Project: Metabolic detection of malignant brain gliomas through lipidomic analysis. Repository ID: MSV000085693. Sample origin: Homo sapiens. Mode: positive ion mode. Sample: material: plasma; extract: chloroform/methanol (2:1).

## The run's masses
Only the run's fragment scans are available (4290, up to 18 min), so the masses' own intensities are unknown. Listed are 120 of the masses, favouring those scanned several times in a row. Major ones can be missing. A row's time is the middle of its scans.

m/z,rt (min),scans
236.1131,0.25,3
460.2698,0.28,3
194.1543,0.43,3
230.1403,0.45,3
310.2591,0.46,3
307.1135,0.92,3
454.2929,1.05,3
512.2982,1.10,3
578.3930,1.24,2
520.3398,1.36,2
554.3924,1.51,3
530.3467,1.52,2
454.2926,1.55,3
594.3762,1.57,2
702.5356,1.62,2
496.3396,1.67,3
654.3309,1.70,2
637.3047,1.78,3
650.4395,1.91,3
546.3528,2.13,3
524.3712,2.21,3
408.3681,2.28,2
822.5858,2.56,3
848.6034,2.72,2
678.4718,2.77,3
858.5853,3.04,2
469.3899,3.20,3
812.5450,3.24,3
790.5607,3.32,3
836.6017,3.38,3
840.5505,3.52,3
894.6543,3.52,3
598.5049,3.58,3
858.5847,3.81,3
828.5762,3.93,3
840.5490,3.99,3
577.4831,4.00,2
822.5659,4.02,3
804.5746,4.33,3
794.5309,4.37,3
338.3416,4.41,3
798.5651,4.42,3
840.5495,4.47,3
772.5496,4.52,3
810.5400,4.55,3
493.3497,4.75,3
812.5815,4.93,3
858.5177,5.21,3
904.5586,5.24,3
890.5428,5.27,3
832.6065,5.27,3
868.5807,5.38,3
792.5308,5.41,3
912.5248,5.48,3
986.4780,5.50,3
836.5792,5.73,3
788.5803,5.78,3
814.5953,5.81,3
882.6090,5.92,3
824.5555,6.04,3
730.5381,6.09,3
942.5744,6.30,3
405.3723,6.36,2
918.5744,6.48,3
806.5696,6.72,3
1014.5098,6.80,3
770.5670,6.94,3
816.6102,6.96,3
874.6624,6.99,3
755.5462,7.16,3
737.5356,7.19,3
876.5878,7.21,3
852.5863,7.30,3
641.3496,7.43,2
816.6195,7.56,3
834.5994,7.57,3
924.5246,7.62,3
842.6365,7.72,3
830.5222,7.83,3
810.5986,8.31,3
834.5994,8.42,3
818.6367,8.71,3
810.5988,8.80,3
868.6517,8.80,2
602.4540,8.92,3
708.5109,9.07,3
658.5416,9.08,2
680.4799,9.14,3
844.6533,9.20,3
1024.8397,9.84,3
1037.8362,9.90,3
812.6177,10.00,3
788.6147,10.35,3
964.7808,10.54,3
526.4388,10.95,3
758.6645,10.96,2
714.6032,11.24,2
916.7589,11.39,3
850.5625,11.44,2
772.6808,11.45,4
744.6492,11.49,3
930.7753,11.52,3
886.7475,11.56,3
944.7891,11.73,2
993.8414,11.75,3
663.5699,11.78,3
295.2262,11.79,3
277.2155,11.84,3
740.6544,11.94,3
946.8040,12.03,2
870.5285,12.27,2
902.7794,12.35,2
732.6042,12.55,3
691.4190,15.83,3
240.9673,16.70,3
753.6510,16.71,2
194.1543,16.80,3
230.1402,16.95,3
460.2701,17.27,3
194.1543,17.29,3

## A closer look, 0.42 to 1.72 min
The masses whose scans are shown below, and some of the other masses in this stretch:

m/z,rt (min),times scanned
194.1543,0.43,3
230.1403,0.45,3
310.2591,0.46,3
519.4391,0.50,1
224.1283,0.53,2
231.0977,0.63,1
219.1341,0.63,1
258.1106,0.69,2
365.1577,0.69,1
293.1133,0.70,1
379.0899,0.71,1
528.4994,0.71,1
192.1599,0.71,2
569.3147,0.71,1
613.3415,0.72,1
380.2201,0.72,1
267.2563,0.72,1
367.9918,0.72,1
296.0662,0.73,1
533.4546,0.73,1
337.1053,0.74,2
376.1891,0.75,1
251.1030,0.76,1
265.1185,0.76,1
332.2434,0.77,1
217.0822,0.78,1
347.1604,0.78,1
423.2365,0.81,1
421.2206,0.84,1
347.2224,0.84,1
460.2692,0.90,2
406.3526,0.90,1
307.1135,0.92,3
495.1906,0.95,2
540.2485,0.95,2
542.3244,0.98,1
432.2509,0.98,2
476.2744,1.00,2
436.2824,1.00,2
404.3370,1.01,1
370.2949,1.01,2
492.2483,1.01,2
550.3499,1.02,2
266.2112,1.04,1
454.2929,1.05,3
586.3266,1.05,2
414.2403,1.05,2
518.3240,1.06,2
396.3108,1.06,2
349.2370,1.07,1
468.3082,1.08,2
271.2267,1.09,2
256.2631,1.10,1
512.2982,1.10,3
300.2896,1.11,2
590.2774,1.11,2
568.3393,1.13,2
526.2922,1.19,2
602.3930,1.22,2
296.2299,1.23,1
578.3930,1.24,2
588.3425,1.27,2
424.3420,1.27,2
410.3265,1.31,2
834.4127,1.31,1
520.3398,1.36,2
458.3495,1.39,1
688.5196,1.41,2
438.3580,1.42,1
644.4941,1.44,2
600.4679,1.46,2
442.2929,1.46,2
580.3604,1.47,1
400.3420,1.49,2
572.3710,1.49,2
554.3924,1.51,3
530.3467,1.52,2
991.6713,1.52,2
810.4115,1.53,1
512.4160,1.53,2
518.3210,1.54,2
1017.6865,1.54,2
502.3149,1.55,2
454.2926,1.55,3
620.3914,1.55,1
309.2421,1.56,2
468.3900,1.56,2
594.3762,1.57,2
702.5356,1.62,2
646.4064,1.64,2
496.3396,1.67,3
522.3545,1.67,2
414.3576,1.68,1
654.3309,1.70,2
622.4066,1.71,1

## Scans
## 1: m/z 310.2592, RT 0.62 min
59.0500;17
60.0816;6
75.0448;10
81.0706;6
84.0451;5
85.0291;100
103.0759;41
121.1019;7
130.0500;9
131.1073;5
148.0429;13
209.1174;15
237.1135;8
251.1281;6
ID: C15H36NO5+; most likely C15H32O5 as [M+NH4]+. No structure assigned. A better scan would help confirm this.
Fragment ions:
- 59.0500 C3H7O+
- 75.0448 C3H7O2+
- 81.0706 C6H9+
- 85.0291 C4H5O2+
- 103.0759 C5H11O2+
- 121.1019 C9H13+
- 131.1073 C7H15O2+
Possible structures for C15H32O5 [M+NH4]+ (probability):
- CCCCOCCOCCOCOCCOCCCC (in silico) 17%
- something else 83%

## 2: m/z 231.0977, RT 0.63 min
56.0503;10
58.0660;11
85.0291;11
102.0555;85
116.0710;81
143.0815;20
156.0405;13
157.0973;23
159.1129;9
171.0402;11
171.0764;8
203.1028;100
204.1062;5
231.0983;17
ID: C9H15N2O5+; most likely C9H14N2O5 as [M+H]+. No structure assigned.
Fragment ions:
- 56.0503 C3H6N+
- 58.0660 C3H8N+
- 85.0291 C4H5O2+
- 102.0555 C4H8NO2+
- 116.0710 C5H10NO2+
- 143.0815 C6H11N2O2+
- 157.0973 C7H13N2O2+
- 159.1129 C7H15N2O2+
- 171.0402 C6H7N2O4+
- 171.0764 C7H11N2O3+
- 203.1028 C8H15N2O4+
- 231.0983 precursor

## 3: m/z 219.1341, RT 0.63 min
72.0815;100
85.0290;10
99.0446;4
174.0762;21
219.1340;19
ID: C9H19N2O4+; most likely C9H18N2O4 as [M+H]+. No structure assigned.
Fragment ions:
- 72.0815 C4H10N+
- 85.0290 C4H5O2+
- 99.0446 C5H7O2+
- 174.0762 C7H12NO4+
- 219.1340 precursor

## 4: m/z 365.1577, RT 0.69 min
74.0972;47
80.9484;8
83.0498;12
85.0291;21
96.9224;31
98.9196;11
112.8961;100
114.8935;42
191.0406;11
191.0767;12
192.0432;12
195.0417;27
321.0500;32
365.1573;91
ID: Fragments with one fitting formula: 85.0291 C4H5O2+, 74.0972 C4H12N+. No formula scored well. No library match.

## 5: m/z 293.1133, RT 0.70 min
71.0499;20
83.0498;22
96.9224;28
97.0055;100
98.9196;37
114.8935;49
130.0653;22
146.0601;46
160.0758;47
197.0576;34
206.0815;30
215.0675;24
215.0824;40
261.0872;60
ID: Reads as calcium adduct ion (CaC11H22N2O3Na+).

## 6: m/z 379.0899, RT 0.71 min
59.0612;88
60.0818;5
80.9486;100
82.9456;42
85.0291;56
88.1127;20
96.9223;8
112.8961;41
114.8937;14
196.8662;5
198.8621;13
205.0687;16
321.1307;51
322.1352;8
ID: Likely metal adduct ion.

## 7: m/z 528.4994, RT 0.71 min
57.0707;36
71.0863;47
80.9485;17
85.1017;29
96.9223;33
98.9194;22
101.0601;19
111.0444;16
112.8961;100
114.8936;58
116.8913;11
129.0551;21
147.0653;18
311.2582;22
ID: C32H66NO4+; most likely C32H62O4 as [M+NH4]+. No structure assigned. Much of the strong signal is not assigned to this ion.

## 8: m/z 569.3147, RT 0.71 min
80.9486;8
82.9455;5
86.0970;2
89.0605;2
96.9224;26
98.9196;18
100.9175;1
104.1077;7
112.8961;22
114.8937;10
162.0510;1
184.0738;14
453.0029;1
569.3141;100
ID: Fragments with one fitting formula: 104.1077 C5H14NO+, 89.0605 C4H9O2+, 86.0970 C5H12N+. Often a marker: 104.1077 (choline); isomers are possible. No formula scored well. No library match.

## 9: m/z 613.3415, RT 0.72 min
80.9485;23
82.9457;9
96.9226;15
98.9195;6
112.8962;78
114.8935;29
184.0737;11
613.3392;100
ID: Composition C26H54NaO14+; not identified further. Another ion of the same compound would help confirm this. Much of the strong signal is not assigned to this ion.

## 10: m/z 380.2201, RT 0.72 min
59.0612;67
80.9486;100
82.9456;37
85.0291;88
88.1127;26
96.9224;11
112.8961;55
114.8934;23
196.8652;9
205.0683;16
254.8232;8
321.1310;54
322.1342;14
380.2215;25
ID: Fragments with one fitting formula: 88.1127 C5H14N+, 85.0291 C4H5O2+, 59.0612 C2H7N2+. No formula scored well. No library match.

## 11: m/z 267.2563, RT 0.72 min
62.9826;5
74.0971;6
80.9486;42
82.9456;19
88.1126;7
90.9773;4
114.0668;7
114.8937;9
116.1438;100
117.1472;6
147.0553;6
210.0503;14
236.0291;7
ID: Fragments with one fitting formula: 116.1438 C7H18N+, 88.1126 C5H14N+, 74.0971 C4H12N+. No formula scored well. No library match.

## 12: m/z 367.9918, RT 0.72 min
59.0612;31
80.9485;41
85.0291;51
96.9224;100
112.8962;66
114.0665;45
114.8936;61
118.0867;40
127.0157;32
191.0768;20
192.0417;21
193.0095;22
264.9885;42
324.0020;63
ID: Likely inorganic or metal-containing ion. A better scan would help confirm this.

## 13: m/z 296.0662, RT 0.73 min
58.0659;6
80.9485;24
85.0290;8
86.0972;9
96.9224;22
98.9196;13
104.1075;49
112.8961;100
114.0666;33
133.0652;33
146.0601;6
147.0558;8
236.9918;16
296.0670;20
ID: Composition C8H20KNO6P+; not identified further. Another ion of the same compound would help confirm this.

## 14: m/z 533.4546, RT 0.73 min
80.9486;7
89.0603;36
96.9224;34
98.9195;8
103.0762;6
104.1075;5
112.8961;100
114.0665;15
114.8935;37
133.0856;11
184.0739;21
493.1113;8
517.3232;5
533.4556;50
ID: Composition C32H62NaO4+; not identified further. Another ion of the same compound would help confirm this. Much of the strong signal is not assigned to this ion.

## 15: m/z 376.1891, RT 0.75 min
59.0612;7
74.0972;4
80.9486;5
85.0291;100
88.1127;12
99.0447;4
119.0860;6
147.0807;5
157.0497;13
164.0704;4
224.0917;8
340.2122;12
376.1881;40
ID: Neutral losses: HCl to 340.2122. Fragments with one fitting formula: 119.0860 C9H11+, 88.1127 C5H14N+, 85.0291 C4H5O2+, 59.0612 C2H7N2+. No formula scored well. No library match.

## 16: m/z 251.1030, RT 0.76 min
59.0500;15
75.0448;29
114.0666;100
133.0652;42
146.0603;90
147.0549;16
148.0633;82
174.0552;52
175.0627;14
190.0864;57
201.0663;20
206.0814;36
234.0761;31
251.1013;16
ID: C12H15N2O4+; most likely C12H14N2O4 as [M+H]+. No structure assigned.
Fragment ions:
- 59.0500 C3H7O+
- 75.0448 C3H7O2+
- 133.0652 C9H9O+
- 146.0603 C9H8NO+
- 147.0549 C8H7N2O+
- 148.0633 C8H8N2O+•
- 174.0552 C10H8NO2+
- 175.0627 C10H9NO2+•
- 190.0864 C11H12NO2+
- 201.0663 C11H9N2O2+
- 206.0814 C11H12NO3+
- 234.0761 C12H12NO4+
- 251.1013 precursor

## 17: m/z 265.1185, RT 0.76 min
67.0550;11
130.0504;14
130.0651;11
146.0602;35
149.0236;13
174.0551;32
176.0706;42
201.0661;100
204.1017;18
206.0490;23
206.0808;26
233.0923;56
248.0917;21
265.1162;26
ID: C13H17N2O4+; most likely C13H16N2O4 as [M+H]+. No structure assigned.
Fragment ions:
- 67.0550 C5H7+
- 130.0504 C5H8NO3+
- 130.0651 C9H8N+
- 146.0602 C9H8NO+
- 149.0236 C8H5O3+
- 174.0551 C10H8NO2+
- 176.0706 C10H10NO2+
- 201.0661 C11H9N2O2+
- 204.1017 C12H14NO2+
- 206.0808 C11H12NO3+
- 233.0923 C12H13N2O3+
- 248.0917 C13H14NO4+

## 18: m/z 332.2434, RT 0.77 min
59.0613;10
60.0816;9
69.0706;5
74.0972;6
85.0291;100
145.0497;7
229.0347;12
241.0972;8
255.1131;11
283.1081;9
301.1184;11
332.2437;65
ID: Level 3: CAR 10:0;O | C17H33NO5 | [M+H]+.
Fragment ions:
- 60.0816 C3H10N+
- 69.0706 C5H9+
- 74.0972 C4H12N+
- 85.0291 C4H5O2+
- 145.0497 C6H9O4+
- 332.2437 precursor

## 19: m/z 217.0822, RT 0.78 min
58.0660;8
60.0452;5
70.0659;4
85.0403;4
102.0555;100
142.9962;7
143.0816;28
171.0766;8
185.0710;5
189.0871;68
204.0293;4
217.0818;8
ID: C8H13N2O5+; most likely C8H12N2O5 as [M+H]+. No structure assigned.
Fragment ions:
- 58.0660 C3H8N+
- 60.0452 C2H6NO+
- 70.0659 C4H8N+
- 85.0403 C3H5N2O+
- 102.0555 C4H8NO2+
- 143.0816 C6H11N2O2+
- 171.0766 C7H11N2O3+
- 189.0871 C7H13N2O4+
- 217.0818 precursor
Possible structures (probability):
- 2-[4-(carboxymethyl)-3-oxopiperazin-1-yl]acetic acid, O=C(O)CN1CCN(CC(=O)O)C(=O)C1 as [M+H]+ 9%
- Ethylenediaminetriacetic acid, O=C(O)CNCCN(CC(=O)O)CC(=O)O as [M+H-H2O]+ 3%
- something else 88%

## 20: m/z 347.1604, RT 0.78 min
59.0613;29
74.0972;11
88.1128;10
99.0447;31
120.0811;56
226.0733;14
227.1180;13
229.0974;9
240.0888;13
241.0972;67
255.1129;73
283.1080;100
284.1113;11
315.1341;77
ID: C18H23N2O5+; most likely C18H22N2O5 as [M+H]+. No structure assigned.
Fragment ions:
- 59.0613 C2H7N2+
- 74.0972 C4H12N+
- 88.1128 C5H14N+
- 99.0447 C5H7O2+
- 120.0811 C8H10N+
- 226.0733 C10H12NO5+
- 227.1180 C14H15N2O+
- 229.0974 C13H13N2O2+
- 240.0888 C11H14NO5+
- 241.0972 C14H13N2O2+
- 255.1129 C15H15N2O2+
- 283.1080 C16H15N2O3+
- 315.1341 C17H19N2O4+

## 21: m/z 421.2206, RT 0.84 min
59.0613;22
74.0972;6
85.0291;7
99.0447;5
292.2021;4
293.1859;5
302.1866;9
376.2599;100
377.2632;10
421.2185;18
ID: Fragments with one fitting formula: 85.0291 C4H5O2+, 74.0972 C4H12N+, 59.0613 C2H7N2+. No formula scored well. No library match.

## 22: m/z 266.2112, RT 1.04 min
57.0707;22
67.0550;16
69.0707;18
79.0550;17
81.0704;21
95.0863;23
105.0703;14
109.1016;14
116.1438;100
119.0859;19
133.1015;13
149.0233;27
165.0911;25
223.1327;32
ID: Composition C16H28NO2+; not identified further.
Fragment ions:
- 57.0707 C4H9+
- 67.0550 C5H7+
- 69.0707 C5H9+
- 79.0550 C6H7+
- 81.0704 C6H9+
- 95.0863 C7H11+
- 105.0703 C8H9+
- 109.1016 C8H13+
- 119.0859 C9H11+
- 133.1015 C10H13+
- 165.0911 C10H13O2+

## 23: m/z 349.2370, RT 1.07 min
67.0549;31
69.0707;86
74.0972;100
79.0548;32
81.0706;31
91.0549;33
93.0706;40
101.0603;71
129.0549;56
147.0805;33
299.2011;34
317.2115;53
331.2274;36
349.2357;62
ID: Neutral losses: H2O to 331.2274, CH4O to 317.2115. Fragments with one fitting formula: 93.0706 C7H9+, 91.0549 C7H7+, 81.0706 C6H9+, 79.0548 C6H7+, 74.0972 C4H12N+, 69.0707 C5H9+, 67.0549 C5H7+. Often a marker: 91.0549 (benzyl or tropylium); isomers are possible. No formula scored well. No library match.

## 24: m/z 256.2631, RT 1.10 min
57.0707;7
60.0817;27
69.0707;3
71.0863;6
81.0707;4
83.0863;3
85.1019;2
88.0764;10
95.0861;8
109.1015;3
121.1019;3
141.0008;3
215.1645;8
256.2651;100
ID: Composition C16H34NO+; not identified further.
Fragment ions:
- 57.0707 C4H9+
- 60.0817 C3H10N+
- 69.0707 C5H9+
- 71.0863 C5H11+
- 81.0707 C6H9+
- 83.0863 C6H11+
- 85.1019 C6H13+
- 88.0764 C4H10NO+
- 95.0861 C7H11+
- 109.1015 C8H13+
- 121.1019 C9H13+
- 256.2651 precursor

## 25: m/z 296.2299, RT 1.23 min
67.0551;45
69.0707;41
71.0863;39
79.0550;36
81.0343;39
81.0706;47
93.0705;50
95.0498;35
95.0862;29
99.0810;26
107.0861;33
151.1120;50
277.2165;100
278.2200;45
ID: Composition C18H31O3+; not identified further. What was isolated is the M+1 isotope of that ion.

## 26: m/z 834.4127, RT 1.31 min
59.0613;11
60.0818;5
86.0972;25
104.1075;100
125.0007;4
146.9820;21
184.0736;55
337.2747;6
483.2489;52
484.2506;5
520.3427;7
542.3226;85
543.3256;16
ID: Fragments with one fitting formula: 104.1075 C5H14NO+, 86.0972 C5H12N+, 60.0818 C3H10N+, 59.0613 C2H7N2+. Often a marker: 104.1075 (choline); isomers are possible. No formula scored well. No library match.

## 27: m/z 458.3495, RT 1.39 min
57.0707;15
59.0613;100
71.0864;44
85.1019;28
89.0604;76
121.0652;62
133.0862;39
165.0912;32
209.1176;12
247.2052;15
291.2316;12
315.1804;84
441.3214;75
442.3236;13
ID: Composition C25H48NO6+; not identified further.
Fragment ions:
- 57.0707 C4H9+
- 71.0864 C5H11+
- 85.1019 C6H13+
- 121.0652 C8H9O+
- 165.0912 C10H13O2+
- 209.1176 C12H17O3+
- 247.2052 C17H27O+
- 315.1804 C16H27O6+
- 441.3214 C25H45O6+

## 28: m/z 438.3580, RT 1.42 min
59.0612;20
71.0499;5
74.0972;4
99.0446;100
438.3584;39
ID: [M]+ of C26H48NO4; a weak lead is CCCCCC=CCC=CCCCCCCCC(=O)OC(CC[N+](C)(C)C)CC(=O)O or something close to it.
Fragment ions:
- 71.0499 C4H7O+
- 74.0972 C4H12N+
- 99.0446 C5H7O2+
- 438.3584 precursor

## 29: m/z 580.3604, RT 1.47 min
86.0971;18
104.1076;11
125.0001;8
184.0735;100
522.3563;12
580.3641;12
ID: C28H55NO9P+; most likely C28H54NO9P as [M+H]+. No structure assigned.
Fragment ions:
- 86.0971 C5H12N+
- 104.1076 C5H14NO+
- 125.0001 C2H6O4P+
- 522.3563 C26H53NO7P+
- 580.3641 precursor

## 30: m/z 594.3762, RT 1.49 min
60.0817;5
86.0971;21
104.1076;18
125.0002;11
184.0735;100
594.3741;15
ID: Likely the lipid PC 21:1;O (C29H57NO9P, [M]+).
Fragment ions:
- 60.0817 C3H10N+
- 86.0971 C5H12N+
- 104.1076 C5H14NO+
- 125.0002 C2H6O4P+
- 594.3741 precursor

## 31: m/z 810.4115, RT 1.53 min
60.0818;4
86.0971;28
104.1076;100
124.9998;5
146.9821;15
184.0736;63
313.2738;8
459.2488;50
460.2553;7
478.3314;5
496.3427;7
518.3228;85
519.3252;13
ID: Fragments with one fitting formula: 104.1076 C5H14NO+, 86.0971 C5H12N+. Often a marker: 104.1076 (choline); isomers are possible. No formula scored well. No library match.

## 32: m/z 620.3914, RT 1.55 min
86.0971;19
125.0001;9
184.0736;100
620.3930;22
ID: Composition C31H59NO9P+; not identified further.
Fragment ions:
- 86.0971 C5H12N+
- 125.0001 C2H6O4P+
- 620.3930 precursor

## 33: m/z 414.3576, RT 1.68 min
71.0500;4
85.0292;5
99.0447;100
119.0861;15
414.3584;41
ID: Composition C24H48NO4+; not identified further.
Fragment ions:
- 71.0500 C4H7O+
- 85.0292 C4H5O2+
- 99.0447 C5H7O2+
- 119.0861 C9H11+
- 414.3584 precursor

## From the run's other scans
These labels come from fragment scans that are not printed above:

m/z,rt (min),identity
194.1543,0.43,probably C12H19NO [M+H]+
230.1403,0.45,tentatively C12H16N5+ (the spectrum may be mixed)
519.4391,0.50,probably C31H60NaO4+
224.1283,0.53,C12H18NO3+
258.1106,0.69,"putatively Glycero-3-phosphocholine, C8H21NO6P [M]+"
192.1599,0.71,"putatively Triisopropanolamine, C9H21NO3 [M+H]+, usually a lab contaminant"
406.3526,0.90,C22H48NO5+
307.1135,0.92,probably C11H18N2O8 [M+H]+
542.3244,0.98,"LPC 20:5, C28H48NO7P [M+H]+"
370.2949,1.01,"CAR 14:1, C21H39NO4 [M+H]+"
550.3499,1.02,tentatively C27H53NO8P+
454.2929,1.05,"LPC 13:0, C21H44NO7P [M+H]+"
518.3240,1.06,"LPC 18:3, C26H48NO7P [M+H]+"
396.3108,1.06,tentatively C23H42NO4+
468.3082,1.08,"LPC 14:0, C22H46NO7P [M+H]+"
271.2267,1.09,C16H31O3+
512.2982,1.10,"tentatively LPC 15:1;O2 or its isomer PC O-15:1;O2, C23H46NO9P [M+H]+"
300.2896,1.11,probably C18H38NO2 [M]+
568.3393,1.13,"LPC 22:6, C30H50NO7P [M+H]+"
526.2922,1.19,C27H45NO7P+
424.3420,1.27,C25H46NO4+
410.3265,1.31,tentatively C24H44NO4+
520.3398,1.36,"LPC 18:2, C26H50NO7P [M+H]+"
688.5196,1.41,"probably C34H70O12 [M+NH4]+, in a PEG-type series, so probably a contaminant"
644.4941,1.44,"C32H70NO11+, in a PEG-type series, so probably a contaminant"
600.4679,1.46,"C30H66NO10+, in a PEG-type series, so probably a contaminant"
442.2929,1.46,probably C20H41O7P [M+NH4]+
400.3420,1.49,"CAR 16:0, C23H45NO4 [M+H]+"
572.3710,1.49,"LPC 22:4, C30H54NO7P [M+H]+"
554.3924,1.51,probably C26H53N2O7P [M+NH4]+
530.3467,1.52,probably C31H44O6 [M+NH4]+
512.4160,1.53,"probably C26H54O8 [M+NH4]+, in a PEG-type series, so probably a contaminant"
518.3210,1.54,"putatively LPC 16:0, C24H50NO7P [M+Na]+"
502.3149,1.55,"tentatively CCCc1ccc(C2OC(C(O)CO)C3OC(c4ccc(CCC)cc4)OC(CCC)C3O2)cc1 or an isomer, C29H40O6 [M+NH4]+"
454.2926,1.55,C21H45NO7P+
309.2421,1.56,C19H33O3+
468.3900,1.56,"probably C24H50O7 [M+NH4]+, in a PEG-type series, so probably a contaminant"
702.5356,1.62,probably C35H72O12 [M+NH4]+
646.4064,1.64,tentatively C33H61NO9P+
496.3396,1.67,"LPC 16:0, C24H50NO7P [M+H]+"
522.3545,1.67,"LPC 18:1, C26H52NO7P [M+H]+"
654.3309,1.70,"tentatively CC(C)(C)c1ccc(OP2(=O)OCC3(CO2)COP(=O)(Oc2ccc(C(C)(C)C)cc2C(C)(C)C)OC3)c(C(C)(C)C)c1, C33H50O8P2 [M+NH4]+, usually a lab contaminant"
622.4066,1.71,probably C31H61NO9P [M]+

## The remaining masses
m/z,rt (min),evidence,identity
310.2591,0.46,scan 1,probably C15H32O5 [M+NH4]+
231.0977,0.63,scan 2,probably C9H14N2O5 [M+H]+
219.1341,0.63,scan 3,probably C9H18N2O4 [M+H]+
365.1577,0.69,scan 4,unknown
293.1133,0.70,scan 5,probably a calcium adduct ion
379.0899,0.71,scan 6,probably a metal adduct ion
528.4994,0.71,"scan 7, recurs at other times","probably C32H62O4 [M+NH4]+ (the spectrum may be mixed) (perhaps background, or a peak's tail)"
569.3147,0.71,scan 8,unknown
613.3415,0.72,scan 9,probably C26H54NaO14+ (the spectrum may be mixed)
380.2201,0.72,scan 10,unknown
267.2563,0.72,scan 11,unknown
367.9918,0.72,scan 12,probably an inorganic or metal-containing ion
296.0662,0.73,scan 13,probably C8H20KNO6P+
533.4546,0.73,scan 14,probably C32H62NaO4+ (the spectrum may be mixed)
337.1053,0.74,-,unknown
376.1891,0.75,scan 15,unknown
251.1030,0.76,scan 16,probably C12H14N2O4 [M+H]+
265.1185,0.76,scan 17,probably C13H16N2O4 [M+H]+
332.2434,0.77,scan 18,"CAR 10:0;O, C17H33NO5 [M+H]+"
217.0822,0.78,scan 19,probably C8H12N2O5 [M+H]+
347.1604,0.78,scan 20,probably C18H22N2O5 [M+H]+
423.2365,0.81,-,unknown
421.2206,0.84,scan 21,unknown
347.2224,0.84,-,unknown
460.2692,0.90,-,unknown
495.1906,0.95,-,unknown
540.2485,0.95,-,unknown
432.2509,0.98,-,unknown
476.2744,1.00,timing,probably [M+Na]+ of the molecule that gives 454.2929 (LPC 13:0)
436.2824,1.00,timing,probably [M+H-H2O]+ of the molecule that gives 454.2929 (LPC 13:0)
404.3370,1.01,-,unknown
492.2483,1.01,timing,probably [M+K]+ of the molecule that gives 454.2929 (LPC 13:0)
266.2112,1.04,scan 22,C16H28NO2+
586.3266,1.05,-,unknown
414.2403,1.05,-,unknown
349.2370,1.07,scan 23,unknown
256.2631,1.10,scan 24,C16H34NO+
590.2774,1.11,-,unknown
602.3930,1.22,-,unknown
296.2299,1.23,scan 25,perhaps an isotope peak of C18H31O3+
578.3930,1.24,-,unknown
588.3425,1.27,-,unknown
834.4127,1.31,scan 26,unknown
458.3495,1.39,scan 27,C25H48NO6+
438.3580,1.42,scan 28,"tentatively CCCCCC=CCC=CCCCCCCCC(=O)OC(CC[N+](C)(C)C)CC(=O)O or an isomer, C26H48NO4 [M]+"
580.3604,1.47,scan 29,probably C28H54NO9P [M+H]+
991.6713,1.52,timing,probably [2M+H]+ of the molecule that gives 518.3210 (putatively LPC 16:0)
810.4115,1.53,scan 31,unknown
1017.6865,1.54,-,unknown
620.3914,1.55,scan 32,C31H59NO9P+
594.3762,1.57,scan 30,"likely PC 21:1;O, C29H57NO9P [M]+"
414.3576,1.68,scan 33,C24H48NO4+

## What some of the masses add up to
- At 1.05 min, 4 masses probably come from one molecule, LPC 13:0 (C21H44NO7P): 454.2929 [M+H]+, 476.2744 [M+Na]+, 492.2483 [M+K]+ and 436.2824 [M+H-H2O]+.
- At 1.54 min, 2 masses probably come from one molecule, putatively LPC 16:0 (C24H50NO7P): 518.3210 [M+Na]+ and 991.6713 [2M+H]+.